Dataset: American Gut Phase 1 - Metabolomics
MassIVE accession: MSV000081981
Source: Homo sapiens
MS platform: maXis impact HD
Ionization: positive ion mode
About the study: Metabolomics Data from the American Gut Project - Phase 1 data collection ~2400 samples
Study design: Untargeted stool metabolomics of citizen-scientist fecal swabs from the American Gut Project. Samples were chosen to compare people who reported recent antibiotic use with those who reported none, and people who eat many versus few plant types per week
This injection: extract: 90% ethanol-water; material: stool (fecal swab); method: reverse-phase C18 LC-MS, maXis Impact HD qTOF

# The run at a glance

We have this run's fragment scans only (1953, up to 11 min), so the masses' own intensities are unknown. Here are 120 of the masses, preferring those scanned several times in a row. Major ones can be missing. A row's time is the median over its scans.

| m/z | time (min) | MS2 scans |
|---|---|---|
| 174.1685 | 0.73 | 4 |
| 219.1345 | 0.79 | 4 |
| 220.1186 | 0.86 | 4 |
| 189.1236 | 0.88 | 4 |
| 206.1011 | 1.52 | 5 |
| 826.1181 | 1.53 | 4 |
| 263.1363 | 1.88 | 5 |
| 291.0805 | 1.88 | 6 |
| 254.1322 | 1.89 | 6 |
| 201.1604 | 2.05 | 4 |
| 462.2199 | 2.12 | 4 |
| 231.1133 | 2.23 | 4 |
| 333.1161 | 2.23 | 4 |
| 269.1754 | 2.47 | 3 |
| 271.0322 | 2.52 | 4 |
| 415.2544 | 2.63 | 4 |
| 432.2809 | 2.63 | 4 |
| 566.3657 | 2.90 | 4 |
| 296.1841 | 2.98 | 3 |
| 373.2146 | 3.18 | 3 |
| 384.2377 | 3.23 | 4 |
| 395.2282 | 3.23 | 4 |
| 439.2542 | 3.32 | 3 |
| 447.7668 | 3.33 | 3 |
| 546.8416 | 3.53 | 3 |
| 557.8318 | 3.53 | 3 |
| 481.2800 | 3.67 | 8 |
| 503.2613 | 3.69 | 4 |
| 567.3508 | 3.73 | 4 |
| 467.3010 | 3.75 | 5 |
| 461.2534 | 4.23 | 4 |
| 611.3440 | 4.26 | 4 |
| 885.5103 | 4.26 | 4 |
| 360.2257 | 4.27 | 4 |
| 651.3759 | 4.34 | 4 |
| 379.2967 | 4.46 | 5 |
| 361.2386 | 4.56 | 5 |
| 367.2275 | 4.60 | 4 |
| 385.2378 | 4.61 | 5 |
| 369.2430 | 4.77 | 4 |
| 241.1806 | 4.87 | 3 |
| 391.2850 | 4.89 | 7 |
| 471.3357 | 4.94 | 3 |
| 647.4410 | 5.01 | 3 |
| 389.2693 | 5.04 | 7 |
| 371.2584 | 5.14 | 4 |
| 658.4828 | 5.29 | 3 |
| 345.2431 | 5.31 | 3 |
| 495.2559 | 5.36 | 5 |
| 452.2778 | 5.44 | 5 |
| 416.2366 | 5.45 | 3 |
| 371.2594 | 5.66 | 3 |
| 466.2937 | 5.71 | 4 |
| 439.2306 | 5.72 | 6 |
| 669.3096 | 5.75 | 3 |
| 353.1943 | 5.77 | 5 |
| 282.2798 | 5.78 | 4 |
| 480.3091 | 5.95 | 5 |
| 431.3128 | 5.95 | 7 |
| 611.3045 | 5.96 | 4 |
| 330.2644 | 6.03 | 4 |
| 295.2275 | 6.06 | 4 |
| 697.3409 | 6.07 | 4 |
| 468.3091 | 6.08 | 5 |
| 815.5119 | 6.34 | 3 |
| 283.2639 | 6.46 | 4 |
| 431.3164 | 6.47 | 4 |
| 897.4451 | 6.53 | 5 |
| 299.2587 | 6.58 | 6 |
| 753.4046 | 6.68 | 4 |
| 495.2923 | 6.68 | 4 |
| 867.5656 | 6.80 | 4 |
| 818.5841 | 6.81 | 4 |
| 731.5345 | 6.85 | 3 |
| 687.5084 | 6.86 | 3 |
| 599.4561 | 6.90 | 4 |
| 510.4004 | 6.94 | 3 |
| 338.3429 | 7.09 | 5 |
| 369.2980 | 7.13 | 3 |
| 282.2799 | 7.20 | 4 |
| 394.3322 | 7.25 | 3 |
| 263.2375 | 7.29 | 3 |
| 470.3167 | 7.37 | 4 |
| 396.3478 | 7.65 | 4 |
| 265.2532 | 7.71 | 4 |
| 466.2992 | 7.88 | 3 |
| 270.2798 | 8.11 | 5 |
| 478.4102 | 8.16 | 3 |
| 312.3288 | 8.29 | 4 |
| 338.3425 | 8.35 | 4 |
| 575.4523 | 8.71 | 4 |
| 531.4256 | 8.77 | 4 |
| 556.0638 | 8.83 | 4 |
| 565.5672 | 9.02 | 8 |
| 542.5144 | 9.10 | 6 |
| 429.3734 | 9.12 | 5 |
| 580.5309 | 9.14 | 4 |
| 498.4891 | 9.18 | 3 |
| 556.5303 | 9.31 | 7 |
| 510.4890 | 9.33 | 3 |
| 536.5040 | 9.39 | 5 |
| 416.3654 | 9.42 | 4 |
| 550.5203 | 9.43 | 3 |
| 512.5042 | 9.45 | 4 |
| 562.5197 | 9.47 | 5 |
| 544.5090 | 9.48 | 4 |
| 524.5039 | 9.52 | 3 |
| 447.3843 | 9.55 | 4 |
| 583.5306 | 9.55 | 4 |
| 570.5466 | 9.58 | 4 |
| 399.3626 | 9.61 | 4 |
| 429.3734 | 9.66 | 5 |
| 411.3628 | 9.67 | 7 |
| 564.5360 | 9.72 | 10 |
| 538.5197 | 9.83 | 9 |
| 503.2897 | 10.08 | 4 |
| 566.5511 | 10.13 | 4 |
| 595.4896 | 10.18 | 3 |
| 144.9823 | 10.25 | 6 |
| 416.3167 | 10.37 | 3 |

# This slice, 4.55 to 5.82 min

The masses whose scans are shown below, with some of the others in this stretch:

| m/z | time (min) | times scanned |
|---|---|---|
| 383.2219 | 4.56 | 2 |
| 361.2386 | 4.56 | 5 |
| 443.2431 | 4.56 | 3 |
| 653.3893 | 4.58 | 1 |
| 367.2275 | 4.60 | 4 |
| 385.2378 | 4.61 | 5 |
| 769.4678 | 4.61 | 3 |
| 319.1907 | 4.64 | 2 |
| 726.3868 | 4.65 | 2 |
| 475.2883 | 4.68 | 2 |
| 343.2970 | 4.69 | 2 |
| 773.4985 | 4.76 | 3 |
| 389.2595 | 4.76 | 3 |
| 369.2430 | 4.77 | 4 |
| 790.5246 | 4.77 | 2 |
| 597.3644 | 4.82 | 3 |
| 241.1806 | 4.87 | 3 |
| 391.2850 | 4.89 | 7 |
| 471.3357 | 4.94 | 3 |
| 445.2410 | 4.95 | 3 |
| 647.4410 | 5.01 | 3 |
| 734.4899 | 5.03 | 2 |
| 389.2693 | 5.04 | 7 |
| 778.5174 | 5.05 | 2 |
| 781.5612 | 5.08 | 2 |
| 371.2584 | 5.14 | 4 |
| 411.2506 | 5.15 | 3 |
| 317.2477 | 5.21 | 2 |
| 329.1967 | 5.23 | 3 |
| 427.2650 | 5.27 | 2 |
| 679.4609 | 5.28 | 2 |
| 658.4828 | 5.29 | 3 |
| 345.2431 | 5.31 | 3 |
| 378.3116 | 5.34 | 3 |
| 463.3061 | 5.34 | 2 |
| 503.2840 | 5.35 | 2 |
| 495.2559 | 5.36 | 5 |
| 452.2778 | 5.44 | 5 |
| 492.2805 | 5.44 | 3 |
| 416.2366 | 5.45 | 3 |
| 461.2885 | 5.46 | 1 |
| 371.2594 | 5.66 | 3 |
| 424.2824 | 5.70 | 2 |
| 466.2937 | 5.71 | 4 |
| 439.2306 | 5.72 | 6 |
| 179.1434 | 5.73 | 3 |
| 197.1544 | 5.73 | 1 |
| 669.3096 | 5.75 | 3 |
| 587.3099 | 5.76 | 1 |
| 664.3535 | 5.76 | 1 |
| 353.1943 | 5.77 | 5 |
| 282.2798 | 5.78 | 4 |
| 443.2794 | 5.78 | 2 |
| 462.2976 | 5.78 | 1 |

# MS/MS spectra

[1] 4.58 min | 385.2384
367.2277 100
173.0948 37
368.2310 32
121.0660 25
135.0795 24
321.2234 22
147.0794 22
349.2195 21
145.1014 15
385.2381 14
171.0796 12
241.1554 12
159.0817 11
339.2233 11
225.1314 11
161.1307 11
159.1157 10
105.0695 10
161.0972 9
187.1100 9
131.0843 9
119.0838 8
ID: Best ion formula, uncertain: C24H33O4+.

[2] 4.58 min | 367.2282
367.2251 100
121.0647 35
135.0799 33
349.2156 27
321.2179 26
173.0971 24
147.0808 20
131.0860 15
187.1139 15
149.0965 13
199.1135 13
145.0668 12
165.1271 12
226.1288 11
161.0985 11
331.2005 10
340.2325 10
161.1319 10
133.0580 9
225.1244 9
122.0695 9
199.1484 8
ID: Best ion formula, uncertain: C24H31O3+.

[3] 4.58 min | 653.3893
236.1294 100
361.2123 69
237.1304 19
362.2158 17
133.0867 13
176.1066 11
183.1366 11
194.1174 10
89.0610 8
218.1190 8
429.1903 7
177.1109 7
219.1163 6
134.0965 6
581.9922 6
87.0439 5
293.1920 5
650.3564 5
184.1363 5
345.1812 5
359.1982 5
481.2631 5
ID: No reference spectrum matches. Formula: undetermined. Small ions: 134.0965 C9H12N+, 87.0439 C4H7O2+.

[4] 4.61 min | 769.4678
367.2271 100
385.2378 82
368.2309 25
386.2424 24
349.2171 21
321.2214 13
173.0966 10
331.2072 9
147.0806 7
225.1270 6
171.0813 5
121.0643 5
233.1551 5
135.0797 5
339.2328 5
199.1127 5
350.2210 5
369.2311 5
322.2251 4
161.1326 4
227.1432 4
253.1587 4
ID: Best ion formula, uncertain: C48H65O8+. (p = 0.82)

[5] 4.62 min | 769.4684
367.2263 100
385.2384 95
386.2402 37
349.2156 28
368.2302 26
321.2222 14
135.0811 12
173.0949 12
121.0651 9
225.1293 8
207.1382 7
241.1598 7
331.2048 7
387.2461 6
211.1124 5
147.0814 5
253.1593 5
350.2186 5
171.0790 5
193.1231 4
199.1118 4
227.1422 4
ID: Best ion formula, uncertain: C48H65O8+. (p = 0.82)

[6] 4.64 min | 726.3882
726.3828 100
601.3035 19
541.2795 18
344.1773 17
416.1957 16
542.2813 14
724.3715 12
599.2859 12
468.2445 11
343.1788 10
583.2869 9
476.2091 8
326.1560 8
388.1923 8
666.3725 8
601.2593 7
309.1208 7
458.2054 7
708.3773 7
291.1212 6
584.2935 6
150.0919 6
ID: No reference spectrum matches. Formula: undetermined. Neutral losses: H2O to 708.3773. Small ions: 150.0919 C9H12NO+.

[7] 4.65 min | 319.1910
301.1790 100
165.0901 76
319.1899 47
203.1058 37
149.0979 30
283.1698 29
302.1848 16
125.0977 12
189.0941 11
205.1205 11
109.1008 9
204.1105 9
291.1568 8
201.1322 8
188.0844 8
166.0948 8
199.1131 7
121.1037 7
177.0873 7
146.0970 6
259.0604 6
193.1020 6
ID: Composition C19H27O4+; not identified further. A better scan would help confirm this. (p = 0.96)

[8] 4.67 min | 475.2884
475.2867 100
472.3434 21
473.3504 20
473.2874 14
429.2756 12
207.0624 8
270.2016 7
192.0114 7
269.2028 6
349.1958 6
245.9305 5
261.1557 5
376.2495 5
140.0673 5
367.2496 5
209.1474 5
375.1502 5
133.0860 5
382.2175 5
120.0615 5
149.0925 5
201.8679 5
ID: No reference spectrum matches. Formula: undetermined. Small ions: 149.0925 C5H13N2O3+, 133.0860 C6H13O3+. Possible markers: 133.0860 (polyethylene glycol unit).

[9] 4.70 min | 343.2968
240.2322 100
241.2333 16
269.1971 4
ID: Composition C19H39N2O3+; not identified further. (p = 0.96) Likely class: Carboxylic acids and derivatives. A better scan would help confirm this.

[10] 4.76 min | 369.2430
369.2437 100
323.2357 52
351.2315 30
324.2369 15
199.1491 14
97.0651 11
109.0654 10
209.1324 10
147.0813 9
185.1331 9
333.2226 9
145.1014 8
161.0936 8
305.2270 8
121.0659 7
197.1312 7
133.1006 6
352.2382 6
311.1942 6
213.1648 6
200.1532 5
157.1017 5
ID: Composition C24H33O3+; not identified further. (p = 1.00). Likely class: Steroids and steroid derivatives.
Possible structures for C24H34O4 [M+H-H2O]+ (probability): 3,12-Dioxochol-4-en-24-oic Acid, CC(CCC(=O)O)C1CCC2C3CCC4=CC(=O)CCC4(C)C3CC(=O)C12C: 17% | other: 83%

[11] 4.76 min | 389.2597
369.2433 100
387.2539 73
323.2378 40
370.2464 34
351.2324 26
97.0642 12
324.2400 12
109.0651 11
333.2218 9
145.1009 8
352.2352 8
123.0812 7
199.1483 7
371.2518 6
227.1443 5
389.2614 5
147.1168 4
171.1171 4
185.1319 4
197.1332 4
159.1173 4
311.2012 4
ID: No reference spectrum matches. Formula: undetermined. Small ions: 145.1009 C11H13+, 109.0651 C7H9O+.

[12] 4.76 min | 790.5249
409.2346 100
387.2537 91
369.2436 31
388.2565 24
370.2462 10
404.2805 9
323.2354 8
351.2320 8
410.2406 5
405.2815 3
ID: Best ion formula, uncertain: C48H72NO8+. Another ion of the same compound would help confirm this.

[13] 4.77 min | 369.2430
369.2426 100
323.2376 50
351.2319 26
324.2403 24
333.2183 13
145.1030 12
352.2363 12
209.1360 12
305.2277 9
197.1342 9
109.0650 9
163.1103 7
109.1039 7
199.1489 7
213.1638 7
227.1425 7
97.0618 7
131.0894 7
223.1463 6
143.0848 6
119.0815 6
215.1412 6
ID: Composition C24H33O3+; not identified further.

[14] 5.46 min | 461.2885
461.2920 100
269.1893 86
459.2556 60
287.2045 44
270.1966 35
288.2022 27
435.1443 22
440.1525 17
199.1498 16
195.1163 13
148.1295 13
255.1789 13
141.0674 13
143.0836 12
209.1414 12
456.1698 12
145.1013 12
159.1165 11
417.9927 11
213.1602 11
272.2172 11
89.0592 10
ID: Best ion formula, uncertain: C27H41O6+. A better scan would help confirm this.

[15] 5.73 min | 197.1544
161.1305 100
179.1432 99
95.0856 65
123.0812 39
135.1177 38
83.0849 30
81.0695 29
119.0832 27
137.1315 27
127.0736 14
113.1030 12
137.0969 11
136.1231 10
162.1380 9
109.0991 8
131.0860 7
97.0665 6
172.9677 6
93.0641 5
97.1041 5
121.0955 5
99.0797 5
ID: Composition C12H21O2+; not identified further. (p = 1.00)

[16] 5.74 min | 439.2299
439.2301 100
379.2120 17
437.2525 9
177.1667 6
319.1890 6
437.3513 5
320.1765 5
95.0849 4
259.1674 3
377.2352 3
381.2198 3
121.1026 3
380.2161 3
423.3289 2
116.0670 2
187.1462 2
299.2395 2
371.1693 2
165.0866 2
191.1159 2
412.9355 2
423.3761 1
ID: Best ion formula, uncertain: C21H36NaO8+. A better scan would help confirm this.

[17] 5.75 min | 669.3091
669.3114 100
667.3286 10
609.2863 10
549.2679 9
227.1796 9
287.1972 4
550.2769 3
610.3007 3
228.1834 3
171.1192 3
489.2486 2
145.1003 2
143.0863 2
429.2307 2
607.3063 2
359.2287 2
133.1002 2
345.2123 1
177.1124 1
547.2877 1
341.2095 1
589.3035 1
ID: Best ion formula, uncertain: C31H50NaO14+. (p = 0.71)

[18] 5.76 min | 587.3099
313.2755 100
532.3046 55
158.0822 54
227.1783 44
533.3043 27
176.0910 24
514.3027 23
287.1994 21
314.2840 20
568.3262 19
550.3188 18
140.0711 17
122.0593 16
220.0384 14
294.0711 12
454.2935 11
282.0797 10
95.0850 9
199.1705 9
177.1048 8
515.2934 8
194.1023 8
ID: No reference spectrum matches. Formula: undetermined. Small ions: 140.0711 C7H10NO2+, 95.0850 C7H11+.

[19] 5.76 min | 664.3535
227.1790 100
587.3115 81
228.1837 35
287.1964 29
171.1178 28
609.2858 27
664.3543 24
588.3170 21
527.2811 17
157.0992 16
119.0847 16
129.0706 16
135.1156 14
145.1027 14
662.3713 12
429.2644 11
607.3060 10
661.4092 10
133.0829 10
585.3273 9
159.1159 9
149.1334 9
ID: Best ion formula, uncertain: C31H54NO14+. Another ion of the same compound would help confirm this.

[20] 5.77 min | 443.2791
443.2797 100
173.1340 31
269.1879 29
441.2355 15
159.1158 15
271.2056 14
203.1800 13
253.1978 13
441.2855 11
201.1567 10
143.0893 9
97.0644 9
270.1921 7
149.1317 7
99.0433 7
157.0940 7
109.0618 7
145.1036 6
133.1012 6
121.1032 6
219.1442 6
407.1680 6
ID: Best ion formula, uncertain: C27H39O5+.

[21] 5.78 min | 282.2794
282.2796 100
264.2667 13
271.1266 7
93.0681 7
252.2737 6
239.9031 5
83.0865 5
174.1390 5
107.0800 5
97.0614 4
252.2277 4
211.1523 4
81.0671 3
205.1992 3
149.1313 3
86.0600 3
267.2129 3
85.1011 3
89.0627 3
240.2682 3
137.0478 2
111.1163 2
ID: Composition C18H36NO+; not identified further. May be an in-source fragment.

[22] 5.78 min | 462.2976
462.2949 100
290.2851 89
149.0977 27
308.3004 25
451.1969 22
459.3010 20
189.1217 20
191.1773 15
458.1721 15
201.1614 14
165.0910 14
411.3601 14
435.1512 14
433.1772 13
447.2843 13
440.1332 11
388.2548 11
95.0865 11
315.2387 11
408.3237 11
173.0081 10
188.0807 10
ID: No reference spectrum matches. Formula: undetermined. Small ions: 173.0081 C6H5O6+.

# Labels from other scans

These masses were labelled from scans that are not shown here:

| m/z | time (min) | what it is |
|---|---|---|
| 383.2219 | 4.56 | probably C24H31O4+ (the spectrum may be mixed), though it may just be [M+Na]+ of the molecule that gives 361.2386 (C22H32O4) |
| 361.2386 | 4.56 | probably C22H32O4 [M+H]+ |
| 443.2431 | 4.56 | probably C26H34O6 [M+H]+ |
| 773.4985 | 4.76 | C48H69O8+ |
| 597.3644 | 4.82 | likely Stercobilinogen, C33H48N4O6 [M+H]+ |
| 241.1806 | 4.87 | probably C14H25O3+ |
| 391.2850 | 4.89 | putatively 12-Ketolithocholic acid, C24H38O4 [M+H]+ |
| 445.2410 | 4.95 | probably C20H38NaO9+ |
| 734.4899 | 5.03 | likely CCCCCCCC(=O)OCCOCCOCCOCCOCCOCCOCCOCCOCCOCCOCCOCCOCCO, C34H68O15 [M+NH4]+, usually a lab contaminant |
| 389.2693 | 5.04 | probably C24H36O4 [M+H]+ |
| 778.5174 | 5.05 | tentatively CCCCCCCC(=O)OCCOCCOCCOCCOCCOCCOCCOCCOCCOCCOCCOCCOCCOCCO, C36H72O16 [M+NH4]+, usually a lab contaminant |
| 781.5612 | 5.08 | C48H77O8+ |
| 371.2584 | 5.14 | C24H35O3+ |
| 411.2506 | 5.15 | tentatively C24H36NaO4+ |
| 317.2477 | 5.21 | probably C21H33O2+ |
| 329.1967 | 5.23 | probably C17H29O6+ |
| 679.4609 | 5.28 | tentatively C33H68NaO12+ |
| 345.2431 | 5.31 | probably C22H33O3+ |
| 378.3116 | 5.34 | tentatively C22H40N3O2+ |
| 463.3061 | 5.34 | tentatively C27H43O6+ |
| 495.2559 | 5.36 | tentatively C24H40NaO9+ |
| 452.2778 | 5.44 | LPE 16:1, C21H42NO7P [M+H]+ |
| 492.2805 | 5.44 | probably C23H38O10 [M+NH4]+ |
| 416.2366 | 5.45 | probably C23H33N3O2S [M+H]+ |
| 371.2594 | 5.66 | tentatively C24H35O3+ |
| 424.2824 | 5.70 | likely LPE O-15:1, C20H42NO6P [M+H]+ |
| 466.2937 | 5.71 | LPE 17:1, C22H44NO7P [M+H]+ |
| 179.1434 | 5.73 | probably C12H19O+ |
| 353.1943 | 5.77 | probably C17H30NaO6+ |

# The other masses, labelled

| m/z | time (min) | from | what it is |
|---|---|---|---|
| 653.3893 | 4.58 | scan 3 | unassigned |
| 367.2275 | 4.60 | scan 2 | tentatively C24H31O3+ |
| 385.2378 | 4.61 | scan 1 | tentatively C24H33O4+ |
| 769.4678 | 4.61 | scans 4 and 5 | tentatively C48H65O8+ |
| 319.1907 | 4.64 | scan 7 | probably C19H27O4+ |
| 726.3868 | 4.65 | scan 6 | unassigned |
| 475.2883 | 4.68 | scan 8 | unassigned |
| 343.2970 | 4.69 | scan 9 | probably C19H39N2O3+ |
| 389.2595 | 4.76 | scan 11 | unassigned |
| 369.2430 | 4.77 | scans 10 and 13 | C24H33O3+ |
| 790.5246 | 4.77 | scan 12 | tentatively C48H72NO8+ |
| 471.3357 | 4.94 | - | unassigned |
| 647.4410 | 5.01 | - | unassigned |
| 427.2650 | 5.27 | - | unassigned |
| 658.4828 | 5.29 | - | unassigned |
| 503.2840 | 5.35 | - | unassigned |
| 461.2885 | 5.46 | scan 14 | tentatively C27H41O6+ |
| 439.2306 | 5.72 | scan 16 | tentatively C21H36NaO8+ |
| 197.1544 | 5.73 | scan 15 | C12H21O2+ |
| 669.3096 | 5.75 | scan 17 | tentatively C31H50NaO14+ |
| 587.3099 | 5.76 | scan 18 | unassigned |
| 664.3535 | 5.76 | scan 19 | tentatively C31H54NO14+ |
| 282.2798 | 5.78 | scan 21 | probably C18H36NO+ |
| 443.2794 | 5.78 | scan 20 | tentatively C27H39O5+ |
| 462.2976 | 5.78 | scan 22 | unassigned |